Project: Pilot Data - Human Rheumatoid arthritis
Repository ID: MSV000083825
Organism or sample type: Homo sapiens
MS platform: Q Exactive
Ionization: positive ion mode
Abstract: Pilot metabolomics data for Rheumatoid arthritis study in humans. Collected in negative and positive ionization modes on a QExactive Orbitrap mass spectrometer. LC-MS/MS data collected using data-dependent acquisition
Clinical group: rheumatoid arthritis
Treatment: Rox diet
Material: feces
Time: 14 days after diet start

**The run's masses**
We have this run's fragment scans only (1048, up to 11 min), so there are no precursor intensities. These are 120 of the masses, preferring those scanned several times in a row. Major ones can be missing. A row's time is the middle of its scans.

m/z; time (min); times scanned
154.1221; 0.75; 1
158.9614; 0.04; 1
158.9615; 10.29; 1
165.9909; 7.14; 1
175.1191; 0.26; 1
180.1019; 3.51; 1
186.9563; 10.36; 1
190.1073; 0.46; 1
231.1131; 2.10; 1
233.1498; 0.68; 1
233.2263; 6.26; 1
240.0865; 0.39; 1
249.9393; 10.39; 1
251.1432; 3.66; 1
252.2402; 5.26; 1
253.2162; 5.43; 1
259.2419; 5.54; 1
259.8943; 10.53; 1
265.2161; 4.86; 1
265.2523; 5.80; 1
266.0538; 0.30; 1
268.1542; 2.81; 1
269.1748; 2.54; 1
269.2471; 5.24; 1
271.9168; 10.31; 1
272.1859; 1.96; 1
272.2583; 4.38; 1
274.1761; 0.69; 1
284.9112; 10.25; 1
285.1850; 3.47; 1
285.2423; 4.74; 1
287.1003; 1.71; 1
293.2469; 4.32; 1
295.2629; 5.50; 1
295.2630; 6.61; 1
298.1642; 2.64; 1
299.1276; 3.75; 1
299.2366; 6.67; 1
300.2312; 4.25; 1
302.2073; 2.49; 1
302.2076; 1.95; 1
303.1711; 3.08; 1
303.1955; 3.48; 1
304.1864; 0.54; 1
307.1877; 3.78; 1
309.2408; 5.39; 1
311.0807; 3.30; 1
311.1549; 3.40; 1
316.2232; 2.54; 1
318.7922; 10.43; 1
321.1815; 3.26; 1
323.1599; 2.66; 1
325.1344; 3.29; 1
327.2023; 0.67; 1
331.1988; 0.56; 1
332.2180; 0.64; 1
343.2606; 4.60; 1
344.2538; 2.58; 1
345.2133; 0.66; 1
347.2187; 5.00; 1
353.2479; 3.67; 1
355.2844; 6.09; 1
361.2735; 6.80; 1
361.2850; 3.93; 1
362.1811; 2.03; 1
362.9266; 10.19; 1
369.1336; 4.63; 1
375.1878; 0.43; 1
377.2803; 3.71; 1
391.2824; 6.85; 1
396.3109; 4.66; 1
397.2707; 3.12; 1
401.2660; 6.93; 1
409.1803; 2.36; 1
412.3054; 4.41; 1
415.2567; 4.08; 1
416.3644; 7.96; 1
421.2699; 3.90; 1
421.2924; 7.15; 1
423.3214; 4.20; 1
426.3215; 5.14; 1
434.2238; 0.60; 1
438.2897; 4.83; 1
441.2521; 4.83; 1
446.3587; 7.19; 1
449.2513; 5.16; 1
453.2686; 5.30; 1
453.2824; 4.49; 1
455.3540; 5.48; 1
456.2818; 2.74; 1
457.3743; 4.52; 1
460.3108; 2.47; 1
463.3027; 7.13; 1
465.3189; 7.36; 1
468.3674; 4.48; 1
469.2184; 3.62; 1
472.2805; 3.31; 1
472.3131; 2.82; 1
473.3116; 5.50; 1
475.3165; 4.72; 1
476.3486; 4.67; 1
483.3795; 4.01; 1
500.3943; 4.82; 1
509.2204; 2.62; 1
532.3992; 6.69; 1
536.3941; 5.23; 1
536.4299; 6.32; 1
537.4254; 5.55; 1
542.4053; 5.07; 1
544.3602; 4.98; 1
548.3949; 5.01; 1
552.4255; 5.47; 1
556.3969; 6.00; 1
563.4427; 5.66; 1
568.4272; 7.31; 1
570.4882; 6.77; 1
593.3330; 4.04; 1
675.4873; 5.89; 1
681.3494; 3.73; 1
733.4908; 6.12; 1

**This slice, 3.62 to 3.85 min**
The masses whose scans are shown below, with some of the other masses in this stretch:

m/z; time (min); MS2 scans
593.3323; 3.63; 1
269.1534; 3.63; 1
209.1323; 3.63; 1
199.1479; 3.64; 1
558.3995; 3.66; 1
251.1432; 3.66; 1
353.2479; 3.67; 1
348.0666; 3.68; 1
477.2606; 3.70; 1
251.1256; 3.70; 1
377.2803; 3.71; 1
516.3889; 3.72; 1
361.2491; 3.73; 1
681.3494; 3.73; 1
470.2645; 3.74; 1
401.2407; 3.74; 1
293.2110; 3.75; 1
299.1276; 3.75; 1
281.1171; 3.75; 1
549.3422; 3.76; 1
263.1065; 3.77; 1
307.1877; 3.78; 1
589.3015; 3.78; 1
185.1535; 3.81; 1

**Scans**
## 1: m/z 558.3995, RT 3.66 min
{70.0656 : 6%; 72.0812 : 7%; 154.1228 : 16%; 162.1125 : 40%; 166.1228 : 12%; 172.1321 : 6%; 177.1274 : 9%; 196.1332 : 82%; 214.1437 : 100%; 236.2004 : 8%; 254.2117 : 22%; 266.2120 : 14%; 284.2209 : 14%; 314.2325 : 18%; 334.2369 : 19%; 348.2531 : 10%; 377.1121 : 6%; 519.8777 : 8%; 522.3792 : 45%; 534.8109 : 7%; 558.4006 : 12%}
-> Tentative formulas, best first: C30H56NO8+ 0.66. Assuming C30H56NO8+: assigned product ions: 522.3792 C30H52NO6+, 314.2325 C17H32NO4+, 266.2120 C16H28NO2+, 254.2117 C15H28NO2+, 236.2004 C15H26NO+, 214.1437 C11H20NO3+, 196.1332 C11H18NO2+, 177.1274 C12H17O+, 166.1228 C10H16NO+, 162.1125 C7H16NO3+, 154.1228 C9H16NO+, 72.0812 C4H10N+, 70.0656 C4H8N+. Mass differences fit 2 H2O to 522.3792.

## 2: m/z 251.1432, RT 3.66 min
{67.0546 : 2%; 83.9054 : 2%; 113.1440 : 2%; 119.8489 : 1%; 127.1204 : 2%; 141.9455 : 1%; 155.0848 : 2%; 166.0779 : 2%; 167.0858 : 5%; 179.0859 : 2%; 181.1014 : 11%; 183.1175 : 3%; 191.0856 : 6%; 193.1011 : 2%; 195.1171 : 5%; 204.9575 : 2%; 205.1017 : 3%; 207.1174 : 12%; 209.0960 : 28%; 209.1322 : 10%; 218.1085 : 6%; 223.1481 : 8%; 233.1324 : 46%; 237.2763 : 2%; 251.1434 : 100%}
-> The ion is C18H19O+. (p = 0.99).
Peak formulas, by exact mass:
  67.0546 C5H7+
  167.0858 C13H11+ (loss of C5H8O)
  179.0859 C14H11+ (loss of C4H8O)
  181.1014 C14H13+ (loss of C4H6O)
  183.1175 C14H15+ (loss of C4H4O)
  191.0856 C15H11+ (loss of C3H8O)
  193.1011 C15H13+ (loss of C3H6O)
  195.1171 C15H15+ (loss of C3H4O)
  205.1017 C16H13+ (loss of C2H6O)
  207.1174 C16H15+ (loss of C2H4O)
  209.0960 C15H13O+ (loss of C3H6)
  209.1322 C16H17+ (loss of C2H2O)
  218.1085 C17H14+•
  223.1481 C17H19+ (loss of CO)
  233.1324 C18H17+ (loss of H2O)
  251.1434 C18H19O+ (precursor)

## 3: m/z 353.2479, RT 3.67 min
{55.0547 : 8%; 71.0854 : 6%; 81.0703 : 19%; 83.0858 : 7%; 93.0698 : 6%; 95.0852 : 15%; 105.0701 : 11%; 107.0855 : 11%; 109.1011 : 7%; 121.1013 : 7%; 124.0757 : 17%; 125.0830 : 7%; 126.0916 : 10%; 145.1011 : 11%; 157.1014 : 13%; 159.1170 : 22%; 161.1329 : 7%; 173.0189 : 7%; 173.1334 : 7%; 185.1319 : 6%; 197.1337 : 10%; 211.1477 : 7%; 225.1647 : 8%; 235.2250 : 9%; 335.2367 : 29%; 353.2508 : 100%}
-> Mass differences fit H2O to 335.2367. Low-mass fragments fit 161.1329 C12H17+, 159.1170 C12H15+, 157.1014 C12H13+, 145.1011 C11H13+, 126.0916 C7H12NO+, 124.0757 C7H10NO+, 121.1013 C9H13+, 109.1011 C8H13+, 107.0855 C8H11+, 105.0701 C8H9+, 95.0852 C7H11+, 93.0698 C7H9+, 83.0858 C6H11+, 81.0703 C6H9+, 71.0854 C5H11+, 55.0547 C4H7+.

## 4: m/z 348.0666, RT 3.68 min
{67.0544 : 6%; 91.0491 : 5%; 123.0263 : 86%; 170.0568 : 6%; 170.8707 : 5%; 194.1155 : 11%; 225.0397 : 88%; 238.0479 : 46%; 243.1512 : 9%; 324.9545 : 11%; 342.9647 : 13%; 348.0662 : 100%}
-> Tentative formulas, best first: C14H19ClNO5S+ 0.12. Low-mass fragments fit 67.0544 C5H7+.

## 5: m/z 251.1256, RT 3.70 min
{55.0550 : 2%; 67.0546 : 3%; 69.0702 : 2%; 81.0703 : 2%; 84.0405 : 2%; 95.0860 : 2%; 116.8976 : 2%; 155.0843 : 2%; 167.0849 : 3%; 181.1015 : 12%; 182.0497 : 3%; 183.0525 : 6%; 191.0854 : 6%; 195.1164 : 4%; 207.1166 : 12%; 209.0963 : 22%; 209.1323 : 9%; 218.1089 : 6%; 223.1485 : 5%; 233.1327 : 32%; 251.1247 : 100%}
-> Low-mass fragments fit 95.0860 C7H11+, 81.0703 C6H9+, 69.0702 C5H9+, 67.0546 C5H7+.

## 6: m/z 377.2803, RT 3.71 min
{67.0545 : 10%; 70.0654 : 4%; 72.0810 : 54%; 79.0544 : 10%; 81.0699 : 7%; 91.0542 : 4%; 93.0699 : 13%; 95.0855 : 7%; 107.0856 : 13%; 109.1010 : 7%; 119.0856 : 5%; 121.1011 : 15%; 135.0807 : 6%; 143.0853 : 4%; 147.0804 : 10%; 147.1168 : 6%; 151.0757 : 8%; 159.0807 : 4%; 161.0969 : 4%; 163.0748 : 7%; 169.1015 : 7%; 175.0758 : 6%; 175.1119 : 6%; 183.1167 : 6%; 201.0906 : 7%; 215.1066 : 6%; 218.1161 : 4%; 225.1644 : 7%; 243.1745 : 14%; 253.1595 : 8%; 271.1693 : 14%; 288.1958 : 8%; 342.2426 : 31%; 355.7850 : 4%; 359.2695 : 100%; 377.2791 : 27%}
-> C22H37N2O3+; most likely C22H36N2O3 as [M+H]+. No structure assigned. (p = 0.93).
Peak formulas, by exact mass:
  67.0545 C5H7+
  72.0810 C4H10N+
  79.0544 C6H7+
  81.0699 C6H9+
  93.0699 C7H9+
  95.0855 C7H11+
  107.0856 C8H11+
  109.1010 C8H13+
  119.0856 C9H11+
  121.1011 C9H13+
  135.0807 C9H11O+
  147.0804 C10H11O+
  147.1168 C11H15+
  151.0757 C9H11O2+
  161.0969 C11H13O+
  163.0748 C10H11O2+
  169.1015 C13H13+
  175.0758 C11H11O2+
  175.1119 C12H15O+
  183.1167 C14H15+
  201.0906 C13H13O2+
  243.1745 C17H23O+
  288.1958 C18H26NO2+ (loss of C4H11NO)
  342.2426 C22H32NO2+ (loss of H2O + NH3)
  359.2695 C22H35N2O2+ (loss of H2O)
  377.2791 C22H37N2O3+ (precursor)

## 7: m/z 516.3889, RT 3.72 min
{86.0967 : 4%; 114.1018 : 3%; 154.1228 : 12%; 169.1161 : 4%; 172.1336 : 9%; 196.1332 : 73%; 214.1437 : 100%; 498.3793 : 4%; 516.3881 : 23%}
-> Best ion formula, uncertain: C28H54NO7+. (p = 0.63).
Peak formulas, by exact mass:
  86.0967 C5H12N+
  154.1228 C9H16NO+
  172.1336 C9H18NO2+
  196.1332 C11H18NO2+
  214.1437 C11H20NO3+
  516.3881 C28H54NO7+ (precursor)

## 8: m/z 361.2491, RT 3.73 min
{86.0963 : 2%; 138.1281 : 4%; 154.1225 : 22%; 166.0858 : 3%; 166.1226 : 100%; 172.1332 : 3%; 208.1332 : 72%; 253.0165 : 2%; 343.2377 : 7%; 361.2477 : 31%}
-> Best ion formula, uncertain: C21H33N2O3+. (p = 0.60).
Peak formulas, by exact mass:
  154.1225 C9H16NO+
  166.1226 C10H16NO+
  208.1332 C12H18NO2+
  343.2377 C21H31N2O2+ (loss of H2O)
  361.2477 C21H33N2O3+ (precursor)

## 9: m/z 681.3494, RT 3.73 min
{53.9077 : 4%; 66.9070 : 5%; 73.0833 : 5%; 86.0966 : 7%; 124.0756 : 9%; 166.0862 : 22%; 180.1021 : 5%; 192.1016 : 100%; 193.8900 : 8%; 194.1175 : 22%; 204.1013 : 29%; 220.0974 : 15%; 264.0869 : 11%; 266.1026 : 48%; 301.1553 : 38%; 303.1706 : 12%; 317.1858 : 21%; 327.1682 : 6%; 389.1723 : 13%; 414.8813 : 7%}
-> Low-mass fragments fit 124.0756 C7H10NO+, 86.0966 C5H12N+.

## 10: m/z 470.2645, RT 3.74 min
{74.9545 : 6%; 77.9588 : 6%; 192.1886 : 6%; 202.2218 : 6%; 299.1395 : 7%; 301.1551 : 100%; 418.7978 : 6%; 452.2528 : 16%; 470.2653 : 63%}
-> The ion is C26H36N3O5+. (p = 0.92).
Peak formulas, by exact mass:
  299.1395 C17H19N2O3+
  301.1551 C17H21N2O3+
  452.2528 C26H34N3O4+ (loss of H2O)
  470.2653 C26H36N3O5+ (precursor)

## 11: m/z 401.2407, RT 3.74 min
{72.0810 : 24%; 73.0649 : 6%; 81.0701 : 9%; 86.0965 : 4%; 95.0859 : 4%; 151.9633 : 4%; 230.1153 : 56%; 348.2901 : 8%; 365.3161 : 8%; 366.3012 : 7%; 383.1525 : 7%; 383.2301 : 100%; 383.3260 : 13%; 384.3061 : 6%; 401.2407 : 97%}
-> Tentative formulas, best first: C21H34N2NaO4+ 0.25. Mass differences fit H2O to 383.2301. Low-mass fragments fit 81.0701 C6H9+, 73.0649 C4H9O+, 72.0810 C4H10N+.

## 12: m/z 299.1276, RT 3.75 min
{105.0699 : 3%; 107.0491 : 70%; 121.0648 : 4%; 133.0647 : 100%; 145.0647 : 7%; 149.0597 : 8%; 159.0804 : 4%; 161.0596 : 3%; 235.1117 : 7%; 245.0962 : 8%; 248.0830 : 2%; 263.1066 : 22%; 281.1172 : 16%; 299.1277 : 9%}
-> [M+H]+, C18H18O4, O=C1OCC(Cc2cccc(O)c2)C1Cc1cccc(O)c1, Enterolactone [level 2].
Peak formulas, by exact mass:
  105.0699 C8H9+
  107.0491 C7H7O+ (*Cc1cccc(O)c1)
  121.0648 C8H9O+
  133.0647 C9H9O+
  145.0647 C10H9O+
  149.0597 C9H9O2+
  159.0804 C11H11O+
  161.0596 C10H9O2+
  235.1117 C17H15O+ (loss of CH2O2 + H2O)
  245.0962 C18H13O+ (loss of 3 H2O)
  263.1066 C18H15O2+ (loss of 2 H2O)
  281.1172 C18H17O3+ (loss of H2O)
  299.1277 C18H19O4+ (precursor)

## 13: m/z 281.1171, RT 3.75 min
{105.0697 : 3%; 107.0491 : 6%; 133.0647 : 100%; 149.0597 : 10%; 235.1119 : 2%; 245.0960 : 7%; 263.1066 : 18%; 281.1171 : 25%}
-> Comes out with scan 12, and the two masses fit one molecule, C18H18O4, as [M+H]+ there and [M+H-H2O]+ here. The ion is then C18H17O3+.
Peak formulas, by exact mass:
  107.0491 C7H7O+
  133.0647 C9H9O+
  149.0597 C9H9O2+
  245.0960 C18H13O+ (loss of 2 H2O)
  263.1066 C18H15O2+ (loss of H2O)
  281.1171 C18H17O3+ (precursor)

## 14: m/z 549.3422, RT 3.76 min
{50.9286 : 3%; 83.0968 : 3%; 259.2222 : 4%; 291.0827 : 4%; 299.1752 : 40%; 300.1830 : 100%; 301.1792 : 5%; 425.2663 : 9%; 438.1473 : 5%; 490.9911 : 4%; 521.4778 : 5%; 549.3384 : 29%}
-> C32H45N4O4+; most likely C32H44N4O4 as [M+H]+. No structure assigned. A better scan would help confirm this. (p = 0.71).
Peak formulas, by exact mass:
  299.1752 C18H23N2O2+
  300.1830 C18H24N2O2+•
  549.3384 C32H45N4O4+ (precursor)

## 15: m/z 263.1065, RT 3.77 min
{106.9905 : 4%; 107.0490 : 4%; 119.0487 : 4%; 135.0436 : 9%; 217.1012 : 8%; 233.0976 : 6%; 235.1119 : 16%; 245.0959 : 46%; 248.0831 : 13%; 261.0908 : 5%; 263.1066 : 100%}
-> Elutes with scan 12, and the two masses fit one molecule, C18H18O4, as [M+H]+ there and [M+H-2H2O]+ here. The ion is then C18H15O2+.
Peak formulas, by exact mass:
  107.0490 C7H7O+
  119.0487 C8H7O+
  135.0436 C8H7O2+
  217.1012 C17H13+ (loss of CH2O2)
  235.1119 C17H15O+ (loss of CO)
  245.0959 C18H13O+ (loss of H2O)
  248.0831 C17H12O2+•
  263.1066 C18H15O2+ (precursor)

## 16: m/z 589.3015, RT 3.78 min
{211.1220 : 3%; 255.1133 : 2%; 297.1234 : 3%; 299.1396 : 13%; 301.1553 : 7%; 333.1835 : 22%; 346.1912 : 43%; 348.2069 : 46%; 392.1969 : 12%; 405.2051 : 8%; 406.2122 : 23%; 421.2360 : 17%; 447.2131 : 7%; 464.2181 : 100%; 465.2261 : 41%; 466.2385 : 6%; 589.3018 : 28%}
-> C33H41N4O6+; most likely C33H40N4O6 as [M+H]+. No structure assigned. (p = 0.84). Likely class: Tetrapyrroles and derivatives.
Candidates for C33H40N4O6 [M+H]+, with the chance of each:
  0.10 CC=C1C(=CC2=NC(=Cc3[nH]c(CC4NC(=O)C(CC)=C4C)c(C)c3CCC(=O)O)C(CCC(=O)O)=C2C)NC(=O)C1C (in silico)
  0.90 not listed
Peak formulas, by exact mass:
  299.1396 C17H19N2O3+
  301.1553 C17H21N2O3+
  333.1835 C21H23N3O+•
  346.1912 C22H24N3O+
  348.2069 C22H26N3O+
  392.1969 C23H26N3O3+
  405.2051 C26H29O4+
  406.2122 C24H28N3O3+
  464.2181 C26H30N3O5+
  466.2385 C31H32NO3+
  589.3018 C33H41N4O6+ (precursor)

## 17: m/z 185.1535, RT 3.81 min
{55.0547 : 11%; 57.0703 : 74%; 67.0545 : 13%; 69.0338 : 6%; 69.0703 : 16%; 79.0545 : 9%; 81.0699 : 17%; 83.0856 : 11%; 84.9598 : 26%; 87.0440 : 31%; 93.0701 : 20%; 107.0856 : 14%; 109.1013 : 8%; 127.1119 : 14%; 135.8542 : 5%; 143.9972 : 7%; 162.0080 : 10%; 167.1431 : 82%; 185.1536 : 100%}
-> The ion is C11H21O2+. (p = 1.00).
Peak formulas, by exact mass:
  55.0547 C4H7+
  57.0703 C4H9+
  67.0545 C5H7+
  69.0338 C4H5O+
  69.0703 C5H9+
  79.0545 C6H7+
  81.0699 C6H9+
  83.0856 C6H11+
  87.0440 C4H7O2+ (loss of C7H14)
  93.0701 C7H9+
  107.0856 C8H11+
  109.1013 C8H13+ (loss of C3H8O2)
  127.1119 C8H15O+ (loss of C3H6O)
  167.1431 C11H19O+ (loss of H2O)
  185.1536 C11H21O2+ (precursor)

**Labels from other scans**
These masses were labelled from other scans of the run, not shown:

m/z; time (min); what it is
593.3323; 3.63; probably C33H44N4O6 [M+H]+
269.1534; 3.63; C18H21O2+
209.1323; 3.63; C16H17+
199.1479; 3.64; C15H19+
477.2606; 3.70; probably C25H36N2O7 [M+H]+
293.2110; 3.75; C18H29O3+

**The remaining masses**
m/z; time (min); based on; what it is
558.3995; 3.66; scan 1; no label
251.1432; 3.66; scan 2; C18H19O+
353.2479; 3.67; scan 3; no label
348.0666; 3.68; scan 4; no label
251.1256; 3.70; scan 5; no label
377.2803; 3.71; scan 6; probably C22H36N2O3 [M+H]+
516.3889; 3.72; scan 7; tentatively C28H54NO7+
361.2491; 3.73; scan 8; tentatively C21H33N2O3+
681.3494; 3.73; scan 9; no label
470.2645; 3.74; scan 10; C26H36N3O5+
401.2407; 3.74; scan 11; no label
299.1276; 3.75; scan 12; putatively Enterolactone, C18H18O4 [M+H]+
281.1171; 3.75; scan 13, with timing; probably [M+H-H2O]+ of the molecule that gives 299.1276 (putatively Enterolactone)
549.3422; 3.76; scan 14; probably C32H44N4O4 [M+H]+
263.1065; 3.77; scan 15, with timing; probably [M+H-2H2O]+ of the molecule that gives 299.1276 (putatively Enterolactone)
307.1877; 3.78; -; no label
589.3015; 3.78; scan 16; probably C33H40N4O6 [M+H]+
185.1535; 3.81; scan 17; C11H21O2+

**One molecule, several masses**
- At 3.75 min, 3 masses probably come from one molecule, putatively Enterolactone (C18H18O4): 299.1276 [M+H]+, 281.1171 [M+H-H2O]+ and 263.1065 [M+H-2H2O]+.